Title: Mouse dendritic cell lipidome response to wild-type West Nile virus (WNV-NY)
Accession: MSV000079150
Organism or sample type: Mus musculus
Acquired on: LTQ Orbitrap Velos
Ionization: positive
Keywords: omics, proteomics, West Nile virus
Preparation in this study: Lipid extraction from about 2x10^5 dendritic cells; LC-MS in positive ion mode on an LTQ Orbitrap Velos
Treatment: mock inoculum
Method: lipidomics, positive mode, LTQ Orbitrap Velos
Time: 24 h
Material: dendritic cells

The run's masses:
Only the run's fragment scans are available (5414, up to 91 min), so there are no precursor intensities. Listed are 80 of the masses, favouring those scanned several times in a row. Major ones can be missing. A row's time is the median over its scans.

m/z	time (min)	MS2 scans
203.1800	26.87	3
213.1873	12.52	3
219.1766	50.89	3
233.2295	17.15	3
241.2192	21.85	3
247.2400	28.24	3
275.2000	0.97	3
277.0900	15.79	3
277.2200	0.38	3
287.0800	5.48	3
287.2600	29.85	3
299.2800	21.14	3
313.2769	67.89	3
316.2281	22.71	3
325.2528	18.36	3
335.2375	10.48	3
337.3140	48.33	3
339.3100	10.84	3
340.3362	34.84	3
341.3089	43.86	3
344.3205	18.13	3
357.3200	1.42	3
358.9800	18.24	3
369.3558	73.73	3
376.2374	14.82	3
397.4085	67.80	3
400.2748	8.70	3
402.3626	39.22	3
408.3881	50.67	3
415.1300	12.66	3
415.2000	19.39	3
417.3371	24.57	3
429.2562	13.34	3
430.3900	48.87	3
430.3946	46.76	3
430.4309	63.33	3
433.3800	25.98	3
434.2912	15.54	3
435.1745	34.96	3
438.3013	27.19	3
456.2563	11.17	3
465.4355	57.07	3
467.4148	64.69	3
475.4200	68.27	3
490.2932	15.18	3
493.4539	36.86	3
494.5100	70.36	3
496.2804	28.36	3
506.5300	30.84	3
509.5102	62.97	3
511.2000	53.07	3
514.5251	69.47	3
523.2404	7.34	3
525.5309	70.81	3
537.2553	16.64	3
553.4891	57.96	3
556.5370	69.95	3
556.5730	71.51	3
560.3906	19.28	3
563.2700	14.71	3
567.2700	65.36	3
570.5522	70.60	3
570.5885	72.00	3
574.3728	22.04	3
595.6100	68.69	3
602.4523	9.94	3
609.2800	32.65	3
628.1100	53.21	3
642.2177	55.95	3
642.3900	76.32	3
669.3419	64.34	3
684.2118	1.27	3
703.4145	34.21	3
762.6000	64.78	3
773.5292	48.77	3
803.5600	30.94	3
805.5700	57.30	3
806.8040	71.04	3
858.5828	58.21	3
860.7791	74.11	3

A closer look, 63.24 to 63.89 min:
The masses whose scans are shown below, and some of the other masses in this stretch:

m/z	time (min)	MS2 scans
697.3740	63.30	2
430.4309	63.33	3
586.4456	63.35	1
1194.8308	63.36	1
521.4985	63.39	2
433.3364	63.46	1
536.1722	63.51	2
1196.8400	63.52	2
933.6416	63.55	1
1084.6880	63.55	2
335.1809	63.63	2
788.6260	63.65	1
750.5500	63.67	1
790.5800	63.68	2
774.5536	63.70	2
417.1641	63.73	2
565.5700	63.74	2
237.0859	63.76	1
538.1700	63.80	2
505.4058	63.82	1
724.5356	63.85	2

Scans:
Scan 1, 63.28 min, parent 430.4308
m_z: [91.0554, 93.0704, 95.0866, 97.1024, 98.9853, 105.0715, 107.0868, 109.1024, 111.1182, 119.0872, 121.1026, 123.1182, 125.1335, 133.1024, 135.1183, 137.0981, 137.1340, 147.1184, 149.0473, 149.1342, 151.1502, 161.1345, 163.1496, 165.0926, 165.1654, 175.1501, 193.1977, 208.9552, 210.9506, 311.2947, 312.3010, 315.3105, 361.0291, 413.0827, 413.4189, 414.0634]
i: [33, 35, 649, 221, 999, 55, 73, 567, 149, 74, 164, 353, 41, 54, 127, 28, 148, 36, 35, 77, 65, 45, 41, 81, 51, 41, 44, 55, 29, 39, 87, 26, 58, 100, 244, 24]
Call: Small ions: 165.1654 C12H21+, 151.1502 C11H19+, 149.1342 C11H17+, 137.1340 C10H17+, 135.1183 C10H15+, 133.1024 C10H13+, 123.1182 C9H15+, 121.1026 C9H13+, 119.0872 C9H11+, 111.1182 C8H15+, 109.1024 C8H13+, 107.0868 C8H11+, 105.0715 C8H9+, 97.1024 C7H13+, 95.0866 C7H11+.

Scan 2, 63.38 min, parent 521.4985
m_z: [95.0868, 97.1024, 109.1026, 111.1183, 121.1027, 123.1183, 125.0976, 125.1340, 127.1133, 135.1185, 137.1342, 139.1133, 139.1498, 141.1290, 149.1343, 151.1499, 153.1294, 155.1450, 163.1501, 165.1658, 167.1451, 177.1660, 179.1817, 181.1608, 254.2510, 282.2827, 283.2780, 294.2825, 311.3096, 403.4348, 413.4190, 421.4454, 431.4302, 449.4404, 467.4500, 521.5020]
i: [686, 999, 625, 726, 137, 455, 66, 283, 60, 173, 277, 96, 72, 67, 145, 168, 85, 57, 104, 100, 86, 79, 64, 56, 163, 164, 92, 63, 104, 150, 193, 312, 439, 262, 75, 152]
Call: Small ions: 167.1451 C11H19O+, 165.1658 C12H21+, 163.1501 C12H19+, 155.1450 C10H19O+, 153.1294 C10H17O+, 151.1499 C11H19+, 149.1343 C11H17+, 139.1498 C10H19+, 139.1133 C9H15O+, 137.1342 C10H17+, 135.1185 C10H15+, 127.1133 C8H15O+, 125.1340 C9H17+, 125.0976 C8H13O+, 123.1183 C9H15+, 121.1027 C9H13+, 111.1183 C8H15+, 109.1026 C8H13+, 97.1024 C7H13+, 95.0868 C7H11+. Tentative formulas, best first: C34H65O3+, score 0.41.

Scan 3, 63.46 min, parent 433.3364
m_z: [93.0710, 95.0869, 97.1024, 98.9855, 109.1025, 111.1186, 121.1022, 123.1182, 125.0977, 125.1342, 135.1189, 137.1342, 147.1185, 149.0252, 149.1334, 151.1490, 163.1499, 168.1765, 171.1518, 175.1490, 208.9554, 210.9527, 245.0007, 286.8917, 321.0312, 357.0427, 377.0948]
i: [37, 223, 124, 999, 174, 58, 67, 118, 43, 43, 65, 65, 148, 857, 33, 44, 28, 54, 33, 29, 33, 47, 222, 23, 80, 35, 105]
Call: Ion formula probably C27H45O4+.
Assigned peaks: 151.1490 = C11H19+ | 149.0252 = C8H5O3+ | 147.1185 = C11H15+ | 137.1342 = C10H17+ | 135.1189 = C10H15+ | 125.1342 = C9H17+ | 125.0977 = C8H13O+ | 123.1182 = C9H15+ | 121.1022 = C9H13+ | 111.1186 = C8H15+ | 109.1025 = C8H13+ | 97.1024 = C7H13+ | 95.0869 = C7H11+
Possible structures for C27H44O4 [M+H]+ (probability): 2-O-decyl 1-O-nonyl benzene-1,2-dicarboxylate, CCCCCCCCCCOC(=O)c1ccccc1C(=O)OCCCCCCCCC, p=16% | not listed, p=84%

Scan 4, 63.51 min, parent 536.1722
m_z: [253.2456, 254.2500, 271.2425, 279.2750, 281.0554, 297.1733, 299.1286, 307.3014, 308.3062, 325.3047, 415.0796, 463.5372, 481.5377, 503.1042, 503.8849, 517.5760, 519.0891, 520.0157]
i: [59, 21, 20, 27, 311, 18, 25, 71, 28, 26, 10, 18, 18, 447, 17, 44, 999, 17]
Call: Reads as siloxane background ion. A better scan would help confirm this.

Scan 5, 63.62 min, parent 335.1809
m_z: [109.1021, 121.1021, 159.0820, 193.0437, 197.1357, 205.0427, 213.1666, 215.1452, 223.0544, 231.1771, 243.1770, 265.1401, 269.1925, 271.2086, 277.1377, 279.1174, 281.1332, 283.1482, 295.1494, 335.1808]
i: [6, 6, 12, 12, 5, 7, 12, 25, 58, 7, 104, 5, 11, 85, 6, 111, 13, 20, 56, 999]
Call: Small ions: 121.1021 C9H13+, 109.1021 C8H13+. Tentative formulas, best first: C20H28ClO2+, score 0.13.

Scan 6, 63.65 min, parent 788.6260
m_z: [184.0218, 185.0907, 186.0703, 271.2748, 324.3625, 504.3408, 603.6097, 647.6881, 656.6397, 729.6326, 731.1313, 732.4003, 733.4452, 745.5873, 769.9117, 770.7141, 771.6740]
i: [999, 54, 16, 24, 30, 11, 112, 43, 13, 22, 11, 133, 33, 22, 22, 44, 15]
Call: Ion formula probably C44H87NO8P+.

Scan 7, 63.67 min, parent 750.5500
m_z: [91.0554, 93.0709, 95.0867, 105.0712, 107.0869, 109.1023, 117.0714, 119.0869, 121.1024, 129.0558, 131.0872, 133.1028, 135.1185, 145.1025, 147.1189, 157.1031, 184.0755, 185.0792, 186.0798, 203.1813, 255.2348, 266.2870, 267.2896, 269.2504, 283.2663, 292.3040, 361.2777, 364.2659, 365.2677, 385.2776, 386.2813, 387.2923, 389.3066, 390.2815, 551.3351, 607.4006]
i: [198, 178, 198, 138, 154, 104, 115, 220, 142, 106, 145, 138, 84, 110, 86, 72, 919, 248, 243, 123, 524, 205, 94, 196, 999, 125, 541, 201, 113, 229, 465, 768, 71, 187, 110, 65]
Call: Ion formula probably C43H77NO7P+. A better scan would help confirm this.
Assigned peaks: 390.2815 = C20H41NO4P+ | 387.2923 = C25H39O3+ | 364.2659 = C18H39NO4P+ | 361.2777 = C23H37O3+ | 292.3040 = C20H38N+ | 283.2663 = C18H35O2+ | 269.2504 = C17H33O2+ | 266.2870 = C18H36N+ | 255.2348 = C16H31O2+ | 203.1813 = C15H23+ | 184.0755 = C5H15NO4P+ | 157.1031 = C12H13+ | 147.1189 = C11H15+ | 145.1025 = C11H13+ | 135.1185 = C10H15+ | 133.1028 = C10H13+ | 131.0872 = C10H11+ | 129.0558 = C6H9O3+ | 121.1024 = C9H13+ | 119.0869 = C9H11+ | 117.0714 = C9H9+ | 109.1023 = C8H13+ | 107.0869 = C8H11+ | 105.0712 = C8H9+ | 95.0867 = C7H11+ | 93.0709 = C7H9+ | 91.0554 = C7H7+

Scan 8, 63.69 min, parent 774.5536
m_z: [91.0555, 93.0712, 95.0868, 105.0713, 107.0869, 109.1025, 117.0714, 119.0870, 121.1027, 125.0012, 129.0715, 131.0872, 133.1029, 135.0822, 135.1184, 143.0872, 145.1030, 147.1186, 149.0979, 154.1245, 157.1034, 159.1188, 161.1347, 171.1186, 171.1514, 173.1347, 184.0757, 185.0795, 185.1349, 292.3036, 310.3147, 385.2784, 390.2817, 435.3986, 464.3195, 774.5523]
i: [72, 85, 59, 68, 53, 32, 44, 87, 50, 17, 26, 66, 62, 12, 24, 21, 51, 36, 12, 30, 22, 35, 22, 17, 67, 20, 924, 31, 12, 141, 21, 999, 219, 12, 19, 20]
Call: Composition C45H77NO7P+; not identified further. Class: Glycerophospholipids.
Assigned peaks: 774.5523 = precursor | 390.2817 = C20H41NO4P+ | 385.2784 = C25H37O3+ | 292.3036 = C20H38N+ | 184.0757 = C5H15NO4P+ | 145.1030 = C11H13+ | 133.1029 = C10H13+ | 131.0872 = C10H11+ | 121.1027 = C9H13+ | 119.0870 = C9H11+ | 117.0714 = C9H9+ | 107.0869 = C8H11+ | 105.0713 = C8H9+ | 95.0868 = C7H11+ | 93.0712 = C7H9+ | 91.0555 = C7H7+

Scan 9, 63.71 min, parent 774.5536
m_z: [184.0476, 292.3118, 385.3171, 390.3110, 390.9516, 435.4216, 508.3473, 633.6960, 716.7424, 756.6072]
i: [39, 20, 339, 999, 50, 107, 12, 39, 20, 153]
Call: Composition C45H77NO7P+; not identified further. Class: Glycerophospholipids. A better scan would help confirm this.

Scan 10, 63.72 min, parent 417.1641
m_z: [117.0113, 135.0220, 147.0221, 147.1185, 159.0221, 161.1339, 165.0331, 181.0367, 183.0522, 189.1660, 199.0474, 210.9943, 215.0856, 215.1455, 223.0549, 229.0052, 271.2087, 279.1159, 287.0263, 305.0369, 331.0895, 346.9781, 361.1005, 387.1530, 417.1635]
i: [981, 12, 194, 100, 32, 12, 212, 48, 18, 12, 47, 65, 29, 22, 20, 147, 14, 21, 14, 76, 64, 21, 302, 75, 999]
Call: [M+H]+ of C19H30O6P2; a weak lead is CC(C)(C)c1ccc(OP2OCC3(COP(O)OC3)CO2)c(C(C)(C)C)c1 or something close to it.
Assigned peaks: 417.1635 = precursor | 387.1530 = C18H29O5P2+ (loss of CH2O) | 361.1005 = C15H23O6P2+ (loss of C4H8) | 331.0895 = C14H21O5P2+ (loss of C5H10O) | 305.0369 = C11H15O6P2+ | 229.0052 = C5H11O6P2+ | 210.9943 = C5H9O5P2+ | 147.1185 = C11H15+ | 147.0221 = C5H8O3P+
Possible structures for C19H30O6P2 [M+H]+ (probability): CC(C)(C)c1ccc(OP2OCC3(COP(O)OC3)CO2)c(C(C)(C)C)c1, p=35% | CC(C)(C)c1cccc(C(C)(C)C)c1OP1OCC2(COP(O)OC2)CO1 (in silico), p=3% | not listed, p=62%

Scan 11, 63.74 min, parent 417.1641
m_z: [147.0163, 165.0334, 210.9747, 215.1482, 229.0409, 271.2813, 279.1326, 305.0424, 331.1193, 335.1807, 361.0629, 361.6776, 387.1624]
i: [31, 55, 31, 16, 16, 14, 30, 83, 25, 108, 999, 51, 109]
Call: Composition C19H31O6P2+; not identified further. A better scan would help confirm this. Some main peaks are unassigned, so the spectrum may be mixed.

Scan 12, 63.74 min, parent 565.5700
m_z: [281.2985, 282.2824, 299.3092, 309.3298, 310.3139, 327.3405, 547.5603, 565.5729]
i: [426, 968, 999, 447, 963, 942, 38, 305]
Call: [M+H]+ of C36H72N2O2; probably N-[2-(hexadecanoylamino)ethyl]octadecanamide, CCCCCCCCCCCCCCCCCC(=O)NCCNC(=O)CCCCCCCCCCCCCCC or a near isomer. Class: Fatty Acyls.
Assigned peaks: 565.5729 = precursor | 327.3405 = C20H43N2O+ | 310.3139 = C20H40NO+ | 309.3298 = C20H41N2+ | 299.3092 = C18H39N2O+ | 282.2824 = C18H36NO+ | 281.2985 = C18H37N2+

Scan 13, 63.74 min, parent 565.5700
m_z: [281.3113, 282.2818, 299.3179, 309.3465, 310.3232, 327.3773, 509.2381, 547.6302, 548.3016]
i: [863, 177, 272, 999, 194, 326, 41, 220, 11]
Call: Composition C36H73N2O2+; not identified further. A better scan would help confirm this.

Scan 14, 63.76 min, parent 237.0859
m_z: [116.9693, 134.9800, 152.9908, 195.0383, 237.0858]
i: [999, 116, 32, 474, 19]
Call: Probably not a sample metabolite as such: calcium adduct ion, CaC8H21O3S+.

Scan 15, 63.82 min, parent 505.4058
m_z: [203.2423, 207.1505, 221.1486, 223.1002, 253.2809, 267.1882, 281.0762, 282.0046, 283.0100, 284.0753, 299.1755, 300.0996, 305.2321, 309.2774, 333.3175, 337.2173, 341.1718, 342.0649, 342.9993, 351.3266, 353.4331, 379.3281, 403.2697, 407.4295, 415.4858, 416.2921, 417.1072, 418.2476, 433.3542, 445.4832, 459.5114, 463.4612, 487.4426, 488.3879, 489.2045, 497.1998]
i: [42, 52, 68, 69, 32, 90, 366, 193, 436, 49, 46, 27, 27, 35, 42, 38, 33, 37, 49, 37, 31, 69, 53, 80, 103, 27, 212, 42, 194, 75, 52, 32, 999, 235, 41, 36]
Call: Reads as siloxane background ion. A better scan would help confirm this.

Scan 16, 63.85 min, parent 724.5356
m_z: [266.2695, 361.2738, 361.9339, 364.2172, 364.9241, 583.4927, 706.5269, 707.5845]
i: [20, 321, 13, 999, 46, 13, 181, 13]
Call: Composition C41H75NO7P+; not identified further. A better scan would help confirm this.

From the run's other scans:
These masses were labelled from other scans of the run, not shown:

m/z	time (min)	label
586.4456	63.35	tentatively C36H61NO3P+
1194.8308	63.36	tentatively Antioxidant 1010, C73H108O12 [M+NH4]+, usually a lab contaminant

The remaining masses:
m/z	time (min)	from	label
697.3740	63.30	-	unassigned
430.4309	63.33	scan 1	unassigned
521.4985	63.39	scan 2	unassigned
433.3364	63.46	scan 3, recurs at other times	tentatively C27H45O4+ (perhaps background, or a peak's tail)
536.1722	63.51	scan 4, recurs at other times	probably a siloxane background ion (perhaps background, or a peak's tail)
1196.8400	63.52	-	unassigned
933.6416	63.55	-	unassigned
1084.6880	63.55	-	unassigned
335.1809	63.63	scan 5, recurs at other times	unassigned (perhaps background, or a peak's tail)
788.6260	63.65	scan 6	tentatively C44H87NO8P+
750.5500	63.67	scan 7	tentatively C43H77NO7P+
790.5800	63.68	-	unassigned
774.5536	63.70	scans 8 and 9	C45H77NO7P+
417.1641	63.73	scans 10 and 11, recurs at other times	tentatively CC(C)(C)c1ccc(OP2OCC3(COP(O)OC3)CO2)c(C(C)(C)C)c1 or an isomer, C19H30O6P2 [M+H]+, usually a lab contaminant (perhaps background, or a peak's tail)
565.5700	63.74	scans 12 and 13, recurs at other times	likely N-[2-(hexadecanoylamino)ethyl]octadecanamide or an isomer, C36H72N2O2 [M+H]+, usually a lab contaminant (perhaps background, or a peak's tail)
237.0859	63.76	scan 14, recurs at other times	probably a calcium adduct ion (perhaps background, or a peak's tail)
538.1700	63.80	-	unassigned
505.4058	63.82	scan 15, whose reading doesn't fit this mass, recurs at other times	unassigned (perhaps background, or a peak's tail)
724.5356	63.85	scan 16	probably C41H75NO7P+